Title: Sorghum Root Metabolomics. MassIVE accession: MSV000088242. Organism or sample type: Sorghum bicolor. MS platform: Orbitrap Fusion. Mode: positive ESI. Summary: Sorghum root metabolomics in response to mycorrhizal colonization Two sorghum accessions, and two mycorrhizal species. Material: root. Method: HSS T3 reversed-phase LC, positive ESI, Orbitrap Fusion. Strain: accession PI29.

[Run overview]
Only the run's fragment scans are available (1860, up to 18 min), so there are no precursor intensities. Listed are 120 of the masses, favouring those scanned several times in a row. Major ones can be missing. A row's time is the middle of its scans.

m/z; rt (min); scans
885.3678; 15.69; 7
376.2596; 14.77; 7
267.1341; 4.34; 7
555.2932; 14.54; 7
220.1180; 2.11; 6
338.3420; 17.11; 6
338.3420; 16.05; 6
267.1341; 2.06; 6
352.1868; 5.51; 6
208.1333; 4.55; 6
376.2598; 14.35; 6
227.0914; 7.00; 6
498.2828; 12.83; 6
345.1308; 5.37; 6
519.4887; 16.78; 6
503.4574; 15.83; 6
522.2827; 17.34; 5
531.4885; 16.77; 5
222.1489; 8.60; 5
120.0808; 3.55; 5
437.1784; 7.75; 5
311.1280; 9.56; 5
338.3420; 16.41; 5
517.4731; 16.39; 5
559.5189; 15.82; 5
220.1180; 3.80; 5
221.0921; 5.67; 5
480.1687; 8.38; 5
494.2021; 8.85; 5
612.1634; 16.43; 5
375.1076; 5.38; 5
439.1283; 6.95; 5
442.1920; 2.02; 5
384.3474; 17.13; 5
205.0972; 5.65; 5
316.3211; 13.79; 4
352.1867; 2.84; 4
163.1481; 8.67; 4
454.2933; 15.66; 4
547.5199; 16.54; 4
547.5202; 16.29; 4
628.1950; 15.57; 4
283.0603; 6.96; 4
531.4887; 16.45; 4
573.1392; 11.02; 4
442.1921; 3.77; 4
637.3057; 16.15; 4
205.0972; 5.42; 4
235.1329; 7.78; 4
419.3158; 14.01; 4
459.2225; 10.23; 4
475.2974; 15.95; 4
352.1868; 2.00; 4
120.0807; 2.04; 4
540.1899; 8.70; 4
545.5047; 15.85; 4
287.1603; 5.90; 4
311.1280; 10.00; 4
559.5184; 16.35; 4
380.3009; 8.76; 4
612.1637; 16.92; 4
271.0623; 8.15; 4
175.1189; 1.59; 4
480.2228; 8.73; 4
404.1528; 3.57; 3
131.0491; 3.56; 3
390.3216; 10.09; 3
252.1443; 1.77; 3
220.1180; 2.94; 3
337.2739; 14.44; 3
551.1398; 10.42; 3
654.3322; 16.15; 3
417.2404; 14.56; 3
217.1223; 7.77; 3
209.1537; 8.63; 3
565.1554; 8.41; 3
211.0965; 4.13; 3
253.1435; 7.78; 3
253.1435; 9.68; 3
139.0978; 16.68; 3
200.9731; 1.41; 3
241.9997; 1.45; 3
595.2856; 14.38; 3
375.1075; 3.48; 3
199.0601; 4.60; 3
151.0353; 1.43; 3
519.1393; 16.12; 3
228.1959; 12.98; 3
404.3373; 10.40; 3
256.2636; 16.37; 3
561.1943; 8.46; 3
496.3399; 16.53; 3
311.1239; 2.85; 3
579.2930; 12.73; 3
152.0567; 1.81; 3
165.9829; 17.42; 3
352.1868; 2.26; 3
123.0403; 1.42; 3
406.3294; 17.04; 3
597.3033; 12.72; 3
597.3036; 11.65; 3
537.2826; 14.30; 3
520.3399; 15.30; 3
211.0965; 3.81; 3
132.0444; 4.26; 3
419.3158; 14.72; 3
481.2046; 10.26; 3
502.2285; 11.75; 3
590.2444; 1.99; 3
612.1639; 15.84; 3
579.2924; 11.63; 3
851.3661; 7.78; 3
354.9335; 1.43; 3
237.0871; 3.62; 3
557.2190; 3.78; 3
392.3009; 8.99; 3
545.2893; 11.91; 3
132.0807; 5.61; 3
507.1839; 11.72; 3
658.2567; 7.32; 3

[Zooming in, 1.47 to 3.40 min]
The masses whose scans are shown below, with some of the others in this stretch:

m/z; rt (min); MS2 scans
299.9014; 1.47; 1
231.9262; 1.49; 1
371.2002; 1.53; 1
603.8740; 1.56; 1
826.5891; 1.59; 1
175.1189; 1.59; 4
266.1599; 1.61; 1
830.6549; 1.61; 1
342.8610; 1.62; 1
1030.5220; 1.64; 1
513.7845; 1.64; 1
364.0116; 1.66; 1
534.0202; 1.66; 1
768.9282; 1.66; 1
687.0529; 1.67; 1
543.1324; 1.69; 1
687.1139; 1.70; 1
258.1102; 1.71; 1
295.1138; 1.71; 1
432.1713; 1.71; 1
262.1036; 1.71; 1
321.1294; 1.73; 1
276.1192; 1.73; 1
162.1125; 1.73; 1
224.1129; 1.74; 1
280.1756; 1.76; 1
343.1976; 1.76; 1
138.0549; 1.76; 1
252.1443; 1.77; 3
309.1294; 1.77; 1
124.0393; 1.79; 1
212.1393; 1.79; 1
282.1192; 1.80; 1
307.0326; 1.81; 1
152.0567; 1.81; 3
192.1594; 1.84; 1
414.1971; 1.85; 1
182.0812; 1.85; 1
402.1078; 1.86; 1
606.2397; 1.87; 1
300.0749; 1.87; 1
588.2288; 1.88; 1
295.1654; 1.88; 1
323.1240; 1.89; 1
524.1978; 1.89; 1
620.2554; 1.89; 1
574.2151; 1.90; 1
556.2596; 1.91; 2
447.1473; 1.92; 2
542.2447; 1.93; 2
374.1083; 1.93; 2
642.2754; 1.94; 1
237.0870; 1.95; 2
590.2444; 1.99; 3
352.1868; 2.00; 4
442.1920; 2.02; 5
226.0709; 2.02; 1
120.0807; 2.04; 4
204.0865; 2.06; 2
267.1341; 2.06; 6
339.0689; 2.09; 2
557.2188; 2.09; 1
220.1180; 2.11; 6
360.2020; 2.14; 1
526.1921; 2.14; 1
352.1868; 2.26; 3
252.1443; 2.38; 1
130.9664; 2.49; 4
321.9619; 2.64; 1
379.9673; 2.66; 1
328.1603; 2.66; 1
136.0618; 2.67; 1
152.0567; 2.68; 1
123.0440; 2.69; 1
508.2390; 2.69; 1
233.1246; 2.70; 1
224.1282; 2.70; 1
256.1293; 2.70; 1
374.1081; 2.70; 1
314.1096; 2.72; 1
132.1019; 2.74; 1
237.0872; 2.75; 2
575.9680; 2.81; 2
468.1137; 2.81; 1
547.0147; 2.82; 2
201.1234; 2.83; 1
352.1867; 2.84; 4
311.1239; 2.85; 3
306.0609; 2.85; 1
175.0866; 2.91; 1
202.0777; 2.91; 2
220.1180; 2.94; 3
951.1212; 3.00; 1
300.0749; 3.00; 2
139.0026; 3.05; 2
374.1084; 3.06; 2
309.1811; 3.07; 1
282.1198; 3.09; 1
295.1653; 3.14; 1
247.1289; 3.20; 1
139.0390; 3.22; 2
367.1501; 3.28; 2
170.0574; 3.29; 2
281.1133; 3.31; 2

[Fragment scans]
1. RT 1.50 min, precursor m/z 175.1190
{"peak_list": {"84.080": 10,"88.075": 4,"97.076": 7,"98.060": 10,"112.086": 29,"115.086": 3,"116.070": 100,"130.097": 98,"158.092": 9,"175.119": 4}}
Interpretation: Arginine, NC(N)=NCCCC(N)C(=O)O; C6H14N4O2, [M+H]+. No standard was run. (p = 0.91). Class: Carboxylic acids and derivatives.
Structure candidates for C6H14N4O2 [M+H]+, most likely first: Arginine, NC(N)=NCCCC(N)C(=O)O, p=0.91; not listed, p=0.09
Peak formulas, by exact mass: m/z 175.119 C6H15N4O2+ precursor; m/z 158.092 C6H12N3O2+ (loss of NH3); m/z 130.097 C5H12N3O+ (loss of CH3NO); m/z 116.070 C5H10NO2+ (loss of CH5N3); m/z 112.086 C5H10N3+ (loss of CH5NO2); m/z 98.060 C5H8NO+ (loss of CH7N3O); m/z 97.076 C5H9N2+ (loss of CH6N2O2); m/z 84.080 C5H10N+ (loss of CH5N3O2)

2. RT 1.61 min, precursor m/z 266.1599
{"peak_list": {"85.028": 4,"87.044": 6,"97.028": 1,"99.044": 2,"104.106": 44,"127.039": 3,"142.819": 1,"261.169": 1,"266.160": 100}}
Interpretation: Composition C11H24NO6+; not identified further. (p = 1.00). Class: Organooxygen compounds.
Peak formulas, by exact mass: m/z 266.160 C11H24NO6+ precursor; m/z 127.039 C6H7O3+; m/z 104.106 C5H14NO+ (loss of C6H10O5); m/z 99.044 C5H7O2+; m/z 87.044 C4H7O2+ (loss of C7H17NO4); m/z 85.028 C4H5O2+

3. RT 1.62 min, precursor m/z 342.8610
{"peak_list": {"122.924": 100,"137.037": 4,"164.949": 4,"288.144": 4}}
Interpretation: Reads as inorganic or metal-containing ion. (p = 0.65)

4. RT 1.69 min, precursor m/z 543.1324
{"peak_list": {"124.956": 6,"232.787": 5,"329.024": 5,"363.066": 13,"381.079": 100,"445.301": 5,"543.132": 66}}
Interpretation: Composition C21H28NaO15+; not identified further. (p = 0.90).
Peak formulas, by exact mass: m/z 543.132 C21H28NaO15+ precursor; m/z 381.079 C15H18NaO10+ (loss of C6H10O5)

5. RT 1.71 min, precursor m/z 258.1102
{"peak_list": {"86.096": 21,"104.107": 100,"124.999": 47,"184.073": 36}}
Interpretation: Putatively Glycero-3-phosphocholine (C8H20NO6P, [M+H]+): C[N+](C)(C)CCOP(=O)([O-])OCC(O)CO.
Peak formulas, by exact mass: m/z 184.073 C5H15NO4P+ (loss of C3H6O2); m/z 124.999 C2H6O4P+ (loss of C6H15NO2); m/z 104.107 C5H14NO+ (loss of C3H7O5P); m/z 86.096 C5H12N+ (loss of C3H9O6P)

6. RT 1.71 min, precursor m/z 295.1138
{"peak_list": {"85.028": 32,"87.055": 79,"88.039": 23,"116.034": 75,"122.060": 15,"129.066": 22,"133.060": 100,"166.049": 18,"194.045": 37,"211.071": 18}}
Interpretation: Ion C10H19N2O8+, likely [M+H]+ of C10H18N2O8; structure open. (p = 1.00). Class: Carboxylic acids and derivatives.
Structure candidates for C10H18N2O8 [M+H]+, most likely first: NC(=O)CC(NC1OC(CO)C(O)C(O)C1O)C(=O)O, p=0.14; not listed, p=0.86
Peak formulas, by exact mass: m/z 211.071 C9H11N2O4+; m/z 194.045 C9H8NO4+; m/z 166.049 C8H8NO3+; m/z 133.060 C4H9N2O3+ (loss of C6H10O5); m/z 129.066 C5H9N2O2+ (loss of C5H10O6); m/z 122.060 C7H8NO+; m/z 116.034 C4H6NO3+ (loss of C6H13NO5); m/z 88.039 C3H6NO2+; m/z 87.055 C3H7N2O+; m/z 85.028 C4H5O2+

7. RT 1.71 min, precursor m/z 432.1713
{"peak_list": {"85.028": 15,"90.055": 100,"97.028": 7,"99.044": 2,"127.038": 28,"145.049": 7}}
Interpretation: Tentative composition C15H30NO13+. Another ion of the same compound would help confirm this. (p = 0.67).
Peak formulas, by exact mass: m/z 145.049 C6H9O4+; m/z 127.038 C6H7O3+; m/z 97.028 C5H5O2+; m/z 90.055 C3H8NO2+; m/z 85.028 C4H5O2+

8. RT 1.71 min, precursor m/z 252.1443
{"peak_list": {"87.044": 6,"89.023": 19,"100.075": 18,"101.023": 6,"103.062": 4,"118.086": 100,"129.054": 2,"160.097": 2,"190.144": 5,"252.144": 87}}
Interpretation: Tentative composition C10H22NO6+. (p = 0.60).
Peak formulas, by exact mass: m/z 252.144 C10H22NO6+ precursor; m/z 190.144 C9H20NO3+ (loss of CH2O3); m/z 118.086 C5H12NO2+ (loss of C5H10O4); m/z 101.023 C4H5O3+; m/z 100.075 C5H10NO+ (loss of C5H12O5); m/z 89.023 C3H5O3+ (loss of C7H17NO3); m/z 87.044 C4H7O2+ (loss of C6H15NO4)

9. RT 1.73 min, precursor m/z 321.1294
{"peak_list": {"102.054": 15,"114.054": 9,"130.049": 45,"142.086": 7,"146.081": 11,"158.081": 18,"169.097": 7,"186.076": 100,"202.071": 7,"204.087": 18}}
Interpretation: Ion C12H21N2O8+, likely [M+H]+ of C12H20N2O8; structure open. (p = 0.98). Class: Carboxylic acids and derivatives.
Structure candidates for C12H20N2O8 [M+H]+, most likely first: 3-epi-3-hydroxy-2'-deoxymugineic acid, O=C(O)C(O)CCNC(CCN1CC(O)C1C(=O)O)C(=O)O, p=0.15; not listed, p=0.85
Peak formulas, by exact mass: m/z 204.087 C8H14NO5+ (loss of C4H7NO3); m/z 186.076 C8H12NO4+ (loss of C4H9NO4); m/z 169.097 C8H13N2O2+ (loss of C4H8O6); m/z 158.081 C7H12NO3+ (loss of C5H9NO5); m/z 146.081 C6H12NO3+ (loss of C6H9NO5); m/z 142.086 C7H12NO2+ (loss of C5H9NO6); m/z 130.049 C5H8NO3+ (loss of C7H13NO5); m/z 114.054 C5H8NO2+; m/z 102.054 C4H8NO2+

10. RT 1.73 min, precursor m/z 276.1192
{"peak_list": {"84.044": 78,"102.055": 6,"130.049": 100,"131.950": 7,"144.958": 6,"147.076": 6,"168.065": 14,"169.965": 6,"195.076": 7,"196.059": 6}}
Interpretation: gamma-Glutamylglutamine, C10H17N3O6, [M+H]+, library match (level 2). SMILES NC(=O)CCC(NC(=O)CCC(N)C(=O)O)C(=O)O Isomers are not excluded. Class: Organic acids and derivatives / Carboxylic acids and derivatives.
Peak formulas, by exact mass: m/z 196.059 C9H10NO4+; m/z 168.065 C8H10NO3+ (loss of C2H8N2O3); m/z 147.076 C5H11N2O3+ (loss of C5H7NO3); m/z 130.049 C5H8NO3+ (loss of C5H10N2O3); m/z 84.044 C4H6NO+ (loss of C6H12N2O5)

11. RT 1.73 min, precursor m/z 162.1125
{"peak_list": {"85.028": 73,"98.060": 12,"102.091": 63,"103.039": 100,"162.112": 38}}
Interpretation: Composition C7H16NO3+; not identified further. (p = 1.00). Class: Organonitrogen compounds.
Peak formulas, by exact mass: m/z 162.112 C7H16NO3+ precursor; m/z 103.039 C4H7O3+ (loss of C3H9N); m/z 102.091 C5H12NO+ (loss of C2H4O2); m/z 98.060 C5H8NO+; m/z 85.028 C4H5O2+

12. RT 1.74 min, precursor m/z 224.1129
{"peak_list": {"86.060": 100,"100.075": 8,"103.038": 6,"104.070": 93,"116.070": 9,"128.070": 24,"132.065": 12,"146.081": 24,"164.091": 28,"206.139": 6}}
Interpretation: Composition C8H18NO6+; not identified further. (p = 0.99).
Peak formulas, by exact mass: m/z 164.091 C6H14NO4+ (loss of C2H4O2); m/z 146.081 C6H12NO3+ (loss of C2H6O3); m/z 132.065 C5H10NO3+ (loss of C3H8O3); m/z 128.070 C6H10NO2+; m/z 116.070 C5H10NO2+ (loss of C3H8O4); m/z 104.070 C4H10NO2+ (loss of C4H8O4); m/z 103.038 C4H7O3+ (loss of C4H11NO3); m/z 100.075 C5H10NO+ (loss of C3H8O5); m/z 86.060 C4H8NO+ (loss of C4H10O5)

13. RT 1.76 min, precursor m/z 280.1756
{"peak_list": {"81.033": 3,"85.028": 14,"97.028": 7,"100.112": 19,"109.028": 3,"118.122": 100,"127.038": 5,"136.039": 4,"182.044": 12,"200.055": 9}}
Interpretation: Ion C12H26NO6+, likely [M+H]+ of C12H25NO6; structure open. (p = 0.95).
Structure candidates for C12H25NO6 [M+H]+, most likely first: CCN(CC)CCOC1OC(CO)C(O)C(O)C1O (in silico), p=0.09; 2-(6-aminohexoxy)-6-(hydroxymethyl)oxane-3,4,5-triol, NCCCCCCOC1OC(CO)C(O)C(O)C1O, p=0.05; CCCCNCCOC1OC(CO)C(O)C(O)C1O (in silico), p=0.03; not listed, p=0.83
Peak formulas, by exact mass: m/z 127.038 C6H7O3+; m/z 118.122 C6H16NO+ (loss of C6H10O5); m/z 100.112 C6H14N+ (loss of C6H12O6); m/z 97.028 C5H5O2+; m/z 85.028 C4H5O2+

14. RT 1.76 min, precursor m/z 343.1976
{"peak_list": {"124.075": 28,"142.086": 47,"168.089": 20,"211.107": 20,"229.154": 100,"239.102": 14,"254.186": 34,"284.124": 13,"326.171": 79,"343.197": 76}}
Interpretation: Composition C15H27N4O5+; not identified further. (p = 0.94).
Peak formulas, by exact mass: m/z 343.197 C15H27N4O5+ precursor; m/z 326.171 C15H24N3O5+ (loss of NH3); m/z 284.124 C12H18N3O5+ (loss of C3H9N); m/z 254.186 C13H24N3O2+ (loss of C2H3NO3); m/z 239.102 C11H15N2O4+ (loss of C4H12N2O); m/z 229.154 C11H21N2O3+ (loss of C4H6N2O2); m/z 211.107 C10H15N2O3+ (loss of C5H12N2O2); m/z 168.089 C8H12N2O2+•; m/z 142.086 C7H12NO2+; m/z 124.075 C7H10NO+

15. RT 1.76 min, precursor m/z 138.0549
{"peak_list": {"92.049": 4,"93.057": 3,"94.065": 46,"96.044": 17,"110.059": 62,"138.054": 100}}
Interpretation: Composition C7H8NO2+; not identified further. (p = 1.00). Class: Pyridines and derivatives.
Peak formulas, by exact mass: m/z 138.054 C7H8NO2+ precursor; m/z 110.059 C6H8NO+ (loss of CO); m/z 96.044 C5H6NO+ (loss of C2H2O); m/z 94.065 C6H8N+ (loss of CO2); m/z 92.049 C6H6N+ (loss of CH2O2)

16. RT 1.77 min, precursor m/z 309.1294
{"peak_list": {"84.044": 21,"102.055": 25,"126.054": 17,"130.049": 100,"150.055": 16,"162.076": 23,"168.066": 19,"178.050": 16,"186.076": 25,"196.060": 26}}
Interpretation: Ion C11H21N2O8+, likely [M+H]+ of C11H20N2O8; structure open. (p = 0.99).
Structure candidates for C11H20N2O8 [M+H]+, most likely first: NC(=O)CCC(NC1OC(CO)C(O)C(O)C1O)C(=O)O, p=0.10; not listed, p=0.90
Peak formulas, by exact mass: m/z 196.060 C9H10NO4+; m/z 186.076 C8H12NO4+ (loss of C3H9NO4); m/z 178.050 C9H8NO3+; m/z 168.066 C8H10NO3+; m/z 162.076 C6H12NO4+ (loss of C5H9NO4); m/z 150.055 C8H8NO2+; m/z 130.049 C5H8NO3+ (loss of C6H13NO5); m/z 126.054 C6H8NO2+ (loss of C5H13NO6); m/z 102.055 C4H8NO2+; m/z 84.044 C4H6NO+

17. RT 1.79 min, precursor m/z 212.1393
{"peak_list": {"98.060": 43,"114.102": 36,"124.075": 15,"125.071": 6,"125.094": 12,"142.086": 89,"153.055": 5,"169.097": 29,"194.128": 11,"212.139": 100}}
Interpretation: Composition C10H18N3O2+; not identified further. (p = 0.99).
Peak formulas, by exact mass: m/z 212.139 C10H18N3O2+ precursor; m/z 194.128 C10H16N3O+ (loss of H2O); m/z 169.097 C8H13N2O2+ (loss of C2H5N); m/z 142.086 C7H12NO2+ (loss of C3H6N2); m/z 125.071 C6H9N2O+ (loss of C4H9NO); m/z 124.075 C7H10NO+ (loss of C3H8N2O); m/z 114.102 C5H12N3+ (loss of C5H6O2); m/z 98.060 C5H8NO+ (loss of C5H10N2O)

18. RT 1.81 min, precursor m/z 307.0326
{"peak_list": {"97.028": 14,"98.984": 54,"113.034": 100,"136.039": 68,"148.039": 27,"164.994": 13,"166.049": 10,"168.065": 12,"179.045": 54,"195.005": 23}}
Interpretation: Composition C9H12N2O8P+; not identified further. (p = 0.99).
Structure candidates for C9H11N2O8P [M+H]+, most likely first: O=C1CC2OCC3OC(C4OP(=O)(O)OC34)N2C(=O)N1, p=0.11; O=c1ccn2c(n1)OC1C(OP(=O)(O)O)C(CO)OC12 (in silico), p=0.04; not listed, p=0.85
Peak formulas, by exact mass: m/z 195.005 C5H8O6P+ (loss of C4H4N2O2); m/z 179.045 C8H7N2O3+ (loss of CH5O5P); m/z 168.065 C8H10NO3+ (loss of CH2NO5P); m/z 166.049 C8H8NO3+ (loss of CH4NO5P); m/z 164.994 C4H6O5P+ (loss of C5H6N2O3); m/z 148.039 C8H6NO2+ (loss of CH6NO6P); m/z 136.039 C7H6NO2+ (loss of C2H6NO6P); m/z 113.034 C4H5N2O2+ (loss of C5H7O6P); m/z 98.984 H4O4P+; m/z 97.028 C5H5O2+

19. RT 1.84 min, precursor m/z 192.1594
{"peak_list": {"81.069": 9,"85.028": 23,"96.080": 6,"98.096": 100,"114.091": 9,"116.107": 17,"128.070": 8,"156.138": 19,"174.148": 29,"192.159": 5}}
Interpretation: C9H21NO3, [M+H]+: Triisopropanolamine or an isomer (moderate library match). CC(O)CN(CC(C)O)CC(C)O.
Peak formulas, by exact mass: m/z 192.159 C9H22NO3+ precursor; m/z 174.148 C9H20NO2+ (loss of H2O); m/z 156.138 C9H18NO+ (loss of 2 H2O); m/z 116.107 C6H14NO+ (loss of C3H8O2); m/z 114.091 C6H12NO+; m/z 98.096 C6H12N+; m/z 96.080 C6H10N+; m/z 81.069 C6H9+

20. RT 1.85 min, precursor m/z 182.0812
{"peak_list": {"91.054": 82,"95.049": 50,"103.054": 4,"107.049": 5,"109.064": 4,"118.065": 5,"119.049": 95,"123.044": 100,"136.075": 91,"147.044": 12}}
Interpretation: [M+H]+, C9H11NO3, NC(Cc1ccc(O)cc1)C(=O)O, Tyrosine [level 2]. Class: Organic acids and derivatives / Carboxylic acids and derivatives.
Peak formulas, by exact mass: m/z 147.044 C9H7O2+ (loss of H2O + NH3); m/z 136.075 C8H10NO+ tyrosine immonium; m/z 123.044 C7H7O2+ (loss of C2H5NO); m/z 119.049 C8H7O+ (loss of CH5NO2); m/z 118.065 C8H8N+ (loss of CH2O2 + H2O); m/z 103.054 C8H7+ (loss of CH5NO3); m/z 95.049 C6H7O+ (loss of C3H5NO2); m/z 91.054 C7H7+ benzyl/tropylium

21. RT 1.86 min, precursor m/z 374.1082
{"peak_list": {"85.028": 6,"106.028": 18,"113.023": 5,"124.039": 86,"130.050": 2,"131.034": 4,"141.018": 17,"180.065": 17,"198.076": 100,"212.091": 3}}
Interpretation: Composition C15H20NO10+; not identified further. (p = 1.00). Class: Organooxygen compounds.
Peak formulas, by exact mass: m/z 198.076 C9H12NO4+ (loss of C6H8O6); m/z 180.065 C9H10NO3+ (loss of C6H10O7); m/z 141.018 C6H5O4+; m/z 124.039 C6H6NO2+; m/z 113.023 C5H5O3+; m/z 106.028 C6H4NO+; m/z 85.028 C4H5O2+

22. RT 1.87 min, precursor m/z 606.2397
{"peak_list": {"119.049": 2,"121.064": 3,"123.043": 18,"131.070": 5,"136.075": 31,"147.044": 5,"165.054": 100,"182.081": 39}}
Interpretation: Tentative composition C26H40NO15+. (p = 0.79).
Peak formulas, by exact mass: m/z 182.081 C9H12NO3+; m/z 165.054 C9H9O3+; m/z 147.044 C9H7O2+; m/z 136.075 C8H10NO+; m/z 131.070 C6H11O3+; m/z 123.043 C7H7O2+

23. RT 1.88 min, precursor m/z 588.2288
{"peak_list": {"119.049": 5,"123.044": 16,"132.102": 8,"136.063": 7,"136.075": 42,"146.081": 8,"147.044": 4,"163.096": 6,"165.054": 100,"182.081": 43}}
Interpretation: Tentative composition C26H38NO14+. Another ion of the same compound would help confirm this. (p = 0.77).
Peak formulas, by exact mass: m/z 182.081 C9H12NO3+; m/z 165.054 C9H9O3+; m/z 163.096 C7H15O4+; m/z 147.044 C9H7O2+; m/z 146.081 C6H12NO3+; m/z 136.075 C8H10NO+; m/z 132.102 C6H14NO2+; m/z 123.044 C7H7O2+; m/z 119.049 C8H7O+

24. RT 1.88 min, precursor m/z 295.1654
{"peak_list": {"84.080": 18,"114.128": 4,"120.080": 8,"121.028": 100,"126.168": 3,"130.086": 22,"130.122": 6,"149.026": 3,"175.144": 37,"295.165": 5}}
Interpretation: Ion C15H23N2O4+, likely [M+H]+ of C15H22N2O4; structure open. (p = 0.97).
Peak formulas, by exact mass: m/z 295.165 C15H23N2O4+ precursor; m/z 175.144 C8H19N2O2+ (loss of C7H4O2); m/z 130.122 C7H16NO+ (loss of C8H7NO3); m/z 130.086 C6H12NO2+ (loss of C9H11NO2); m/z 121.028 C7H5O2+ (loss of C8H18N2O2); m/z 120.080 C8H10N+ (loss of C7H13NO4); m/z 114.128 C7H16N+ (loss of C8H7NO4); m/z 84.080 C5H10N+

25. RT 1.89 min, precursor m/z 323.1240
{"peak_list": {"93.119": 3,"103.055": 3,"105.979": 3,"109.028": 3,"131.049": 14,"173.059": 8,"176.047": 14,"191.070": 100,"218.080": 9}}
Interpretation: Ion C15H19N2O6+, likely [M+H]+ of C15H18N2O6; structure open. (p = 0.71). Class: Carboxylic acids and derivatives.
Peak formulas, by exact mass: m/z 218.080 C12H12NO3+ (loss of C3H7NO3); m/z 191.070 C11H11O3+ (loss of C4H8N2O3); m/z 176.047 C10H8O3+•; m/z 173.059 C11H9O2+ (loss of C4H10N2O4); m/z 131.049 C9H7O+ (loss of C6H12N2O5)

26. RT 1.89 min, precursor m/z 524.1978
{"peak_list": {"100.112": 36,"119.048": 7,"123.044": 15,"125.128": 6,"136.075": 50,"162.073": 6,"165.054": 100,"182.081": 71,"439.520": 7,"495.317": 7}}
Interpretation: The ion is best explained as C21H34NO14+.
Peak formulas, by exact mass: m/z 182.081 C9H12NO3+; m/z 165.054 C9H9O3+; m/z 123.044 C7H7O2+; m/z 119.048 C8H7O+

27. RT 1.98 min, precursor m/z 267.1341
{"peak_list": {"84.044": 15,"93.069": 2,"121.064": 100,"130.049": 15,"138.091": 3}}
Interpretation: Tentatively gamma-glutamyltyramine, NC(CCC(=O)NCCc1ccc(O)cc1)C(=O)O or a related isomer (C13H18N2O4, [M+H]+). (p = 0.52).
Structure candidates for C13H18N2O4 [M+H]+, most likely first: gamma-glutamyltyramine, NC(CCC(=O)NCCc1ccc(O)cc1)C(=O)O, p=0.42; not listed, p=0.58
Peak formulas, by exact mass: m/z 130.049 C5H8NO3+ (loss of C8H11NO); m/z 121.064 C8H9O+ (loss of C5H10N2O3); m/z 84.044 C4H6NO+ (loss of C9H13NO3)

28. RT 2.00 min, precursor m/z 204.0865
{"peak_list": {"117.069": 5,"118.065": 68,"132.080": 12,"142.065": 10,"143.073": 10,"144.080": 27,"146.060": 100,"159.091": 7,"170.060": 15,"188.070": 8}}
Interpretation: Tentative composition C8H14NO5+. The call may need more than this one scan. Some main peaks are unassigned, so the spectrum may be mixed.

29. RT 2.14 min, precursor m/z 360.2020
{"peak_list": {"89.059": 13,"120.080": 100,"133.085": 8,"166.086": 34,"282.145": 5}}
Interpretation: Candidate ion formulas, none certain: C17H30NO7+ 0.87. Under C17H30NO7+: peaks explained: 166.086 C9H12NO2+, 133.085 C6H13O3+, 89.059 C4H9O2+.

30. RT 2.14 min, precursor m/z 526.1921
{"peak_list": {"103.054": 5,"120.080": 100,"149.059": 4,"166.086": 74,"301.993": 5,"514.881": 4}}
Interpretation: Tentative composition C24H32NO12+. (p = 0.60).
Peak formulas, by exact mass: m/z 166.086 C9H12NO2+; m/z 149.059 C9H9O2+; m/z 120.080 C8H10N+; m/z 103.054 C8H7+

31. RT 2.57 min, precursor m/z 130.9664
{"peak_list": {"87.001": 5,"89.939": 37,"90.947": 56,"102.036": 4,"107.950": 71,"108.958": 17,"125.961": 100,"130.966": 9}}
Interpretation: Reads as inorganic or metal-containing ion. (p = 0.80)

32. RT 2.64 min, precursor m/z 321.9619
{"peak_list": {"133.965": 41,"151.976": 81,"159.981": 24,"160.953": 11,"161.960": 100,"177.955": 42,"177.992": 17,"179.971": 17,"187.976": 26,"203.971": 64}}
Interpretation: Reads as inorganic or metal-containing ion. (p = 0.80)

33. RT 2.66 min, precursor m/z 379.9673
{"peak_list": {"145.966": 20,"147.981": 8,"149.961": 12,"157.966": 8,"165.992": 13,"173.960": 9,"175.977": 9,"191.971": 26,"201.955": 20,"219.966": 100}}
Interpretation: Reads as inorganic or metal-containing ion. (p = 0.80)

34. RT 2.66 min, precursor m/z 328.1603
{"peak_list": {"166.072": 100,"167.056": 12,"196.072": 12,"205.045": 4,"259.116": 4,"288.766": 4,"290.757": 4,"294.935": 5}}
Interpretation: By mass alone: 167.056 C6H7N4O2+, 166.072 C6H8N5O+.

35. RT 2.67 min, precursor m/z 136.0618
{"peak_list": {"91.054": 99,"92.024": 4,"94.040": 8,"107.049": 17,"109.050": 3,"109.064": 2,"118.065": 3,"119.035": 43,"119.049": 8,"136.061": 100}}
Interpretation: Composition C5H6N5+; not identified further.

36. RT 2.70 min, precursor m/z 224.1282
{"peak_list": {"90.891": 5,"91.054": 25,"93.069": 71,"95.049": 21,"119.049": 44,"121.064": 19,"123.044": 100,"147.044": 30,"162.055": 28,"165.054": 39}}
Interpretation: Composition C12H18NO3+; not identified further. (p = 1.00).
Peak formulas, by exact mass: m/z 165.054 C9H9O3+ (loss of C3H9N); m/z 162.055 C9H8NO2+; m/z 147.044 C9H7O2+; m/z 123.044 C7H7O2+ (loss of C5H11NO); m/z 121.064 C8H9O+ (loss of C4H9NO2); m/z 119.049 C8H7O+ (loss of C4H11NO2); m/z 95.049 C6H7O+ (loss of C6H11NO2); m/z 93.069 C7H9+ (loss of C5H9NO3); m/z 91.054 C7H7+ (loss of C5H11NO3)

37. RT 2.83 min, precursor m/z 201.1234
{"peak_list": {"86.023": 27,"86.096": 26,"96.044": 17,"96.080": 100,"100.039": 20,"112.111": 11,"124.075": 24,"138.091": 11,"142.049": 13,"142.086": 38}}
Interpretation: Ion C9H17N2O3+, likely [M+H]+ of C9H16N2O3; structure open. (p = 0.77).
Structure candidates for C9H16N2O3 [M+H]+, most likely first: CCCC=CNC(CC(N)=O)C(=O)O (in silico), p=0.12; 2-(2-methylpropyl)-6-oxo-1,3-diazinane-4-carboxylic acid, CC(C)CC1NC(=O)CC(C(=O)O)N1, p=0.04; NC(=O)CC(NC1CCCC1)C(=O)O, p=0.03; not listed, p=0.81
Peak formulas, by exact mass: m/z 142.086 C7H12NO2+ (loss of C2H5NO); m/z 142.049 C6H8NO3+ (loss of C3H9N); m/z 138.091 C8H12NO+ (loss of CH5NO2); m/z 124.075 C7H10NO+ (loss of C2H7NO2); m/z 112.111 C7H14N+ (loss of C2H3NO3); m/z 100.039 C4H6NO2+ (loss of C5H11NO); m/z 96.080 C6H10N+ (loss of C3H7NO3); m/z 96.044 C5H6NO+ (loss of C4H11NO2); m/z 86.096 C5H12N+ (loss of C4H5NO3); m/z 86.023 C3H4NO2+ (loss of C6H13NO)

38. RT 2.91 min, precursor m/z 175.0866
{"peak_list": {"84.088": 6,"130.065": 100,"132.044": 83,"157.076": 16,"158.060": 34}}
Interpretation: Composition C10H11N2O+; not identified further. (p = 1.00).
Peak formulas, by exact mass: m/z 158.060 C10H8NO+ (loss of NH3); m/z 157.076 C10H9N2+ (loss of H2O); m/z 132.044 C8H6NO+ (loss of C2H5N); m/z 130.065 C9H8N+ (loss of CH3NO)

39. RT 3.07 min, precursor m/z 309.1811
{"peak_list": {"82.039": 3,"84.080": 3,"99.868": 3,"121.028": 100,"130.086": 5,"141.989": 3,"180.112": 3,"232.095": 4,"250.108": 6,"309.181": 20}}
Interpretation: Composition C16H25N2O4+; not identified further. (p = 0.99).
Peak formulas, by exact mass: m/z 309.181 C16H25N2O4+ precursor; m/z 130.086 C6H12NO2+ (loss of C10H13NO2); m/z 121.028 C7H5O2+ (loss of C9H20N2O2)

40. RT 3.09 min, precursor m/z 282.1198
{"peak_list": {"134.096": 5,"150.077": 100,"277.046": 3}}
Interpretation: Composition C11H16N5O4+; not identified further. (p = 0.99).
Peak formulas, by exact mass: m/z 150.077 C6H8N5+ (loss of C5H8O4); m/z 134.096 C9H12N+ (loss of C2H4N4O4)

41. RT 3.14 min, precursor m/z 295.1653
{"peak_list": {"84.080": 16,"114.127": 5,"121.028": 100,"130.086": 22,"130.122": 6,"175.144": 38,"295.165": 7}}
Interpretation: Ion C15H23N2O4+, likely [M+H]+ of C15H22N2O4; structure open. (p = 0.98).
Peak formulas, by exact mass: m/z 295.165 C15H23N2O4+ precursor; m/z 175.144 C8H19N2O2+ (loss of C7H4O2); m/z 130.122 C7H16NO+ (loss of C8H7NO3); m/z 130.086 C6H12NO2+ (loss of C9H11NO2); m/z 121.028 C7H5O2+ (loss of C8H18N2O2); m/z 114.127 C7H16N+ (loss of C8H7NO4); m/z 84.080 C5H10N+

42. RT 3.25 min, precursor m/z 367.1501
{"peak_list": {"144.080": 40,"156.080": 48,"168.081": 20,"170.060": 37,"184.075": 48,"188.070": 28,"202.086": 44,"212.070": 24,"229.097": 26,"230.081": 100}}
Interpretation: C17H23N2O7+ fits the precursor's mass; [M+H]+ of C17H22N2O7. Structure not assigned.
Peak formulas, by exact mass: m/z 230.081 C13H12NO3+ (loss of C4H11NO4); m/z 229.097 C13H13N2O2+ (loss of C4H10O5); m/z 202.086 C12H12NO2+ (loss of C5H11NO5); m/z 188.070 C11H10NO2+ (loss of C6H13NO5); m/z 184.075 C12H10NO+ (loss of C5H13NO6); m/z 170.060 C11H8NO+ (loss of C6H15NO6); m/z 168.081 C12H10N+ (loss of C5H13NO7); m/z 156.080 C11H10N+; m/z 144.080 C10H10N+

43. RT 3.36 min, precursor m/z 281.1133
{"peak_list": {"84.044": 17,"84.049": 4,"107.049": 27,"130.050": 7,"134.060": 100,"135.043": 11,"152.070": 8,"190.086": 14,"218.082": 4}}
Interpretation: Ion C13H17N2O5+, likely [M+H]+ of C13H16N2O5; structure open. (p = 0.98).
Structure candidates for C13H16N2O5 [M+H]+, most likely first: NC(CCC(=O)NCc1ccc(C(=O)O)cc1)C(=O)O, p=0.20; NC(CCC(=O)NCC(=O)c1ccc(O)cc1)C(=O)O (in silico), p=0.13; 2-[[4-(aminomethyl)benzoyl]amino]pentanedioic acid, NCc1ccc(C(=O)NC(CCC(=O)O)C(=O)O)cc1, p=0.04; not listed, p=0.63
Peak formulas, by exact mass: m/z 190.086 C11H12NO2+ (loss of C2H5NO3); m/z 152.070 C8H10NO2+ (loss of C5H7NO3); m/z 135.043 C8H7O2+ (loss of C5H10N2O3); m/z 134.060 C8H8NO+ (loss of C5H9NO4); m/z 130.050 C5H8NO3+ (loss of C8H9NO2); m/z 107.049 C7H7O+ (loss of C6H10N2O4); m/z 84.044 C4H6NO+ (loss of C9H11NO4)

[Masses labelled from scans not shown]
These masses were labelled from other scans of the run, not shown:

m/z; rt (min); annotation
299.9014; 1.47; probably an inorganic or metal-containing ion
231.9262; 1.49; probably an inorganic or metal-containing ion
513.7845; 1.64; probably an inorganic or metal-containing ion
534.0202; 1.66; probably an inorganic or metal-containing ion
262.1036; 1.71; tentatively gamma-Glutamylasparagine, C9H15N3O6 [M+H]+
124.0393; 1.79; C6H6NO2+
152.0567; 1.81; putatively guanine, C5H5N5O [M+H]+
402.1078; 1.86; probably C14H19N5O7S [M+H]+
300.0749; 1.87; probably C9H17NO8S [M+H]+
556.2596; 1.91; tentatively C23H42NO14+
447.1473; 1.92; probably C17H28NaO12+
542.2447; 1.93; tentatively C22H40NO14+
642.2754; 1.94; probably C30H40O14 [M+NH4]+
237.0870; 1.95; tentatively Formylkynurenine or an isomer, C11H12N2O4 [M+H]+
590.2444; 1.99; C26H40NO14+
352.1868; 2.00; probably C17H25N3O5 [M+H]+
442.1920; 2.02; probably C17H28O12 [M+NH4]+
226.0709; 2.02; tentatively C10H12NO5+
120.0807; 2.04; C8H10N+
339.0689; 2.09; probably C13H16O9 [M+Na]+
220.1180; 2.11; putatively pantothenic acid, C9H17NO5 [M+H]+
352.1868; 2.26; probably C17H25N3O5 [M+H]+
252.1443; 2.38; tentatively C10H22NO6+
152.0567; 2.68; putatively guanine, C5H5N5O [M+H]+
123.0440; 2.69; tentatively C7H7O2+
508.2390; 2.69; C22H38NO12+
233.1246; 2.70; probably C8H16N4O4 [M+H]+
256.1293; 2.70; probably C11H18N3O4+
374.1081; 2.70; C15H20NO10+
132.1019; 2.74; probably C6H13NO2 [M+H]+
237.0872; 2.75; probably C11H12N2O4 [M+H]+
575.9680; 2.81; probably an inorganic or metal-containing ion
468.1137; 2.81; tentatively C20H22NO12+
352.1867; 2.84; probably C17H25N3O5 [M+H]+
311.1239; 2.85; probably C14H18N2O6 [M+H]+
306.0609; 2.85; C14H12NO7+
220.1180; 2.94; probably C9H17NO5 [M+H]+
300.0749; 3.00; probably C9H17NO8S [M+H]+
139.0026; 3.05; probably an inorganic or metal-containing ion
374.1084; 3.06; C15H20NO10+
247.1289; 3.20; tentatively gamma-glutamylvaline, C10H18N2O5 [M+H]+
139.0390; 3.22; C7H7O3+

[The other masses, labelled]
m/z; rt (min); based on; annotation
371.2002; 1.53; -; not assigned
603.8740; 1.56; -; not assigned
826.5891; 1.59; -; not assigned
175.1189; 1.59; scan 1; Arginine, C6H14N4O2 [M+H]+
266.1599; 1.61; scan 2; C11H24NO6+
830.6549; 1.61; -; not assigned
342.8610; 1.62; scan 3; probably an inorganic or metal-containing ion
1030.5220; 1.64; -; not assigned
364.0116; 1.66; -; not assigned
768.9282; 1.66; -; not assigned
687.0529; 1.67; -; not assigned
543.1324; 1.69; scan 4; C21H28NaO15+
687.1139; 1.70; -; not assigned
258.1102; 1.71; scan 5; putatively Glycero-3-phosphocholine, C8H20NO6P [M+H]+
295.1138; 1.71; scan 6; probably C10H18N2O8 [M+H]+
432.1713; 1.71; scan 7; tentatively C15H30NO13+
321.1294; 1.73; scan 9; probably C12H20N2O8 [M+H]+
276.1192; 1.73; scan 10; putatively gamma-Glutamylglutamine, C10H17N3O6 [M+H]+
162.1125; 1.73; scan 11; C7H16NO3+
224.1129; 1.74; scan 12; C8H18NO6+
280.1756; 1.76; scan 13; probably C12H25NO6 [M+H]+
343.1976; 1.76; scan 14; C15H27N4O5+
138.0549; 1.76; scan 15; C7H8NO2+
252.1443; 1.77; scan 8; tentatively C10H22NO6+
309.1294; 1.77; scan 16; probably C11H20N2O8 [M+H]+
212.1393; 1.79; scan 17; C10H18N3O2+
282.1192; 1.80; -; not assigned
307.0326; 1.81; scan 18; C9H12N2O8P+
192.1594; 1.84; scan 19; tentatively Triisopropanolamine or an isomer, C9H21NO3 [M+H]+, usually a lab contaminant
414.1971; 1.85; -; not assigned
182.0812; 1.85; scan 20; putatively Tyrosine, C9H11NO3 [M+H]+
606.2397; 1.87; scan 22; tentatively C26H40NO15+
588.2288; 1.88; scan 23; tentatively C26H38NO14+
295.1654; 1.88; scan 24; probably C15H22N2O4 [M+H]+
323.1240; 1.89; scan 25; probably C15H18N2O6 [M+H]+
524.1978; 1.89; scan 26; C21H34NO14+
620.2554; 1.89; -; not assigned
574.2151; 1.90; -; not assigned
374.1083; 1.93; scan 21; C15H20NO10+
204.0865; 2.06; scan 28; tentatively C8H14NO5+ (the spectrum may be mixed)
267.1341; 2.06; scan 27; tentatively gamma-glutamyltyramine or an isomer, C13H18N2O4 [M+H]+
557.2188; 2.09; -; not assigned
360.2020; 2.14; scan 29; not assigned
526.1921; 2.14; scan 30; tentatively C24H32NO12+
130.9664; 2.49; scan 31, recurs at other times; probably an inorganic or metal-containing ion (perhaps background, or a peak's tail)
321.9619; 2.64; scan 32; probably an inorganic or metal-containing ion
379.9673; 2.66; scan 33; probably an inorganic or metal-containing ion
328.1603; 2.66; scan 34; not assigned
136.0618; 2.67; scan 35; probably C5H6N5+
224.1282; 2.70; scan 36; C12H18NO3+
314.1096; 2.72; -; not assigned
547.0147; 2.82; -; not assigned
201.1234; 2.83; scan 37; probably C9H16N2O3 [M+H]+
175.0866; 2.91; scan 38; C10H11N2O+
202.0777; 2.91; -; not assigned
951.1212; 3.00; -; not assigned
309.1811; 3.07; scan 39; C16H25N2O4+
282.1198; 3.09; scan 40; C11H16N5O4+
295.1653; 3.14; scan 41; probably C15H22N2O4 [M+H]+
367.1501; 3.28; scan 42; probably C17H22N2O7 [M+H]+
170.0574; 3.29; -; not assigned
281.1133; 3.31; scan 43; probably C13H16N2O5 [M+H]+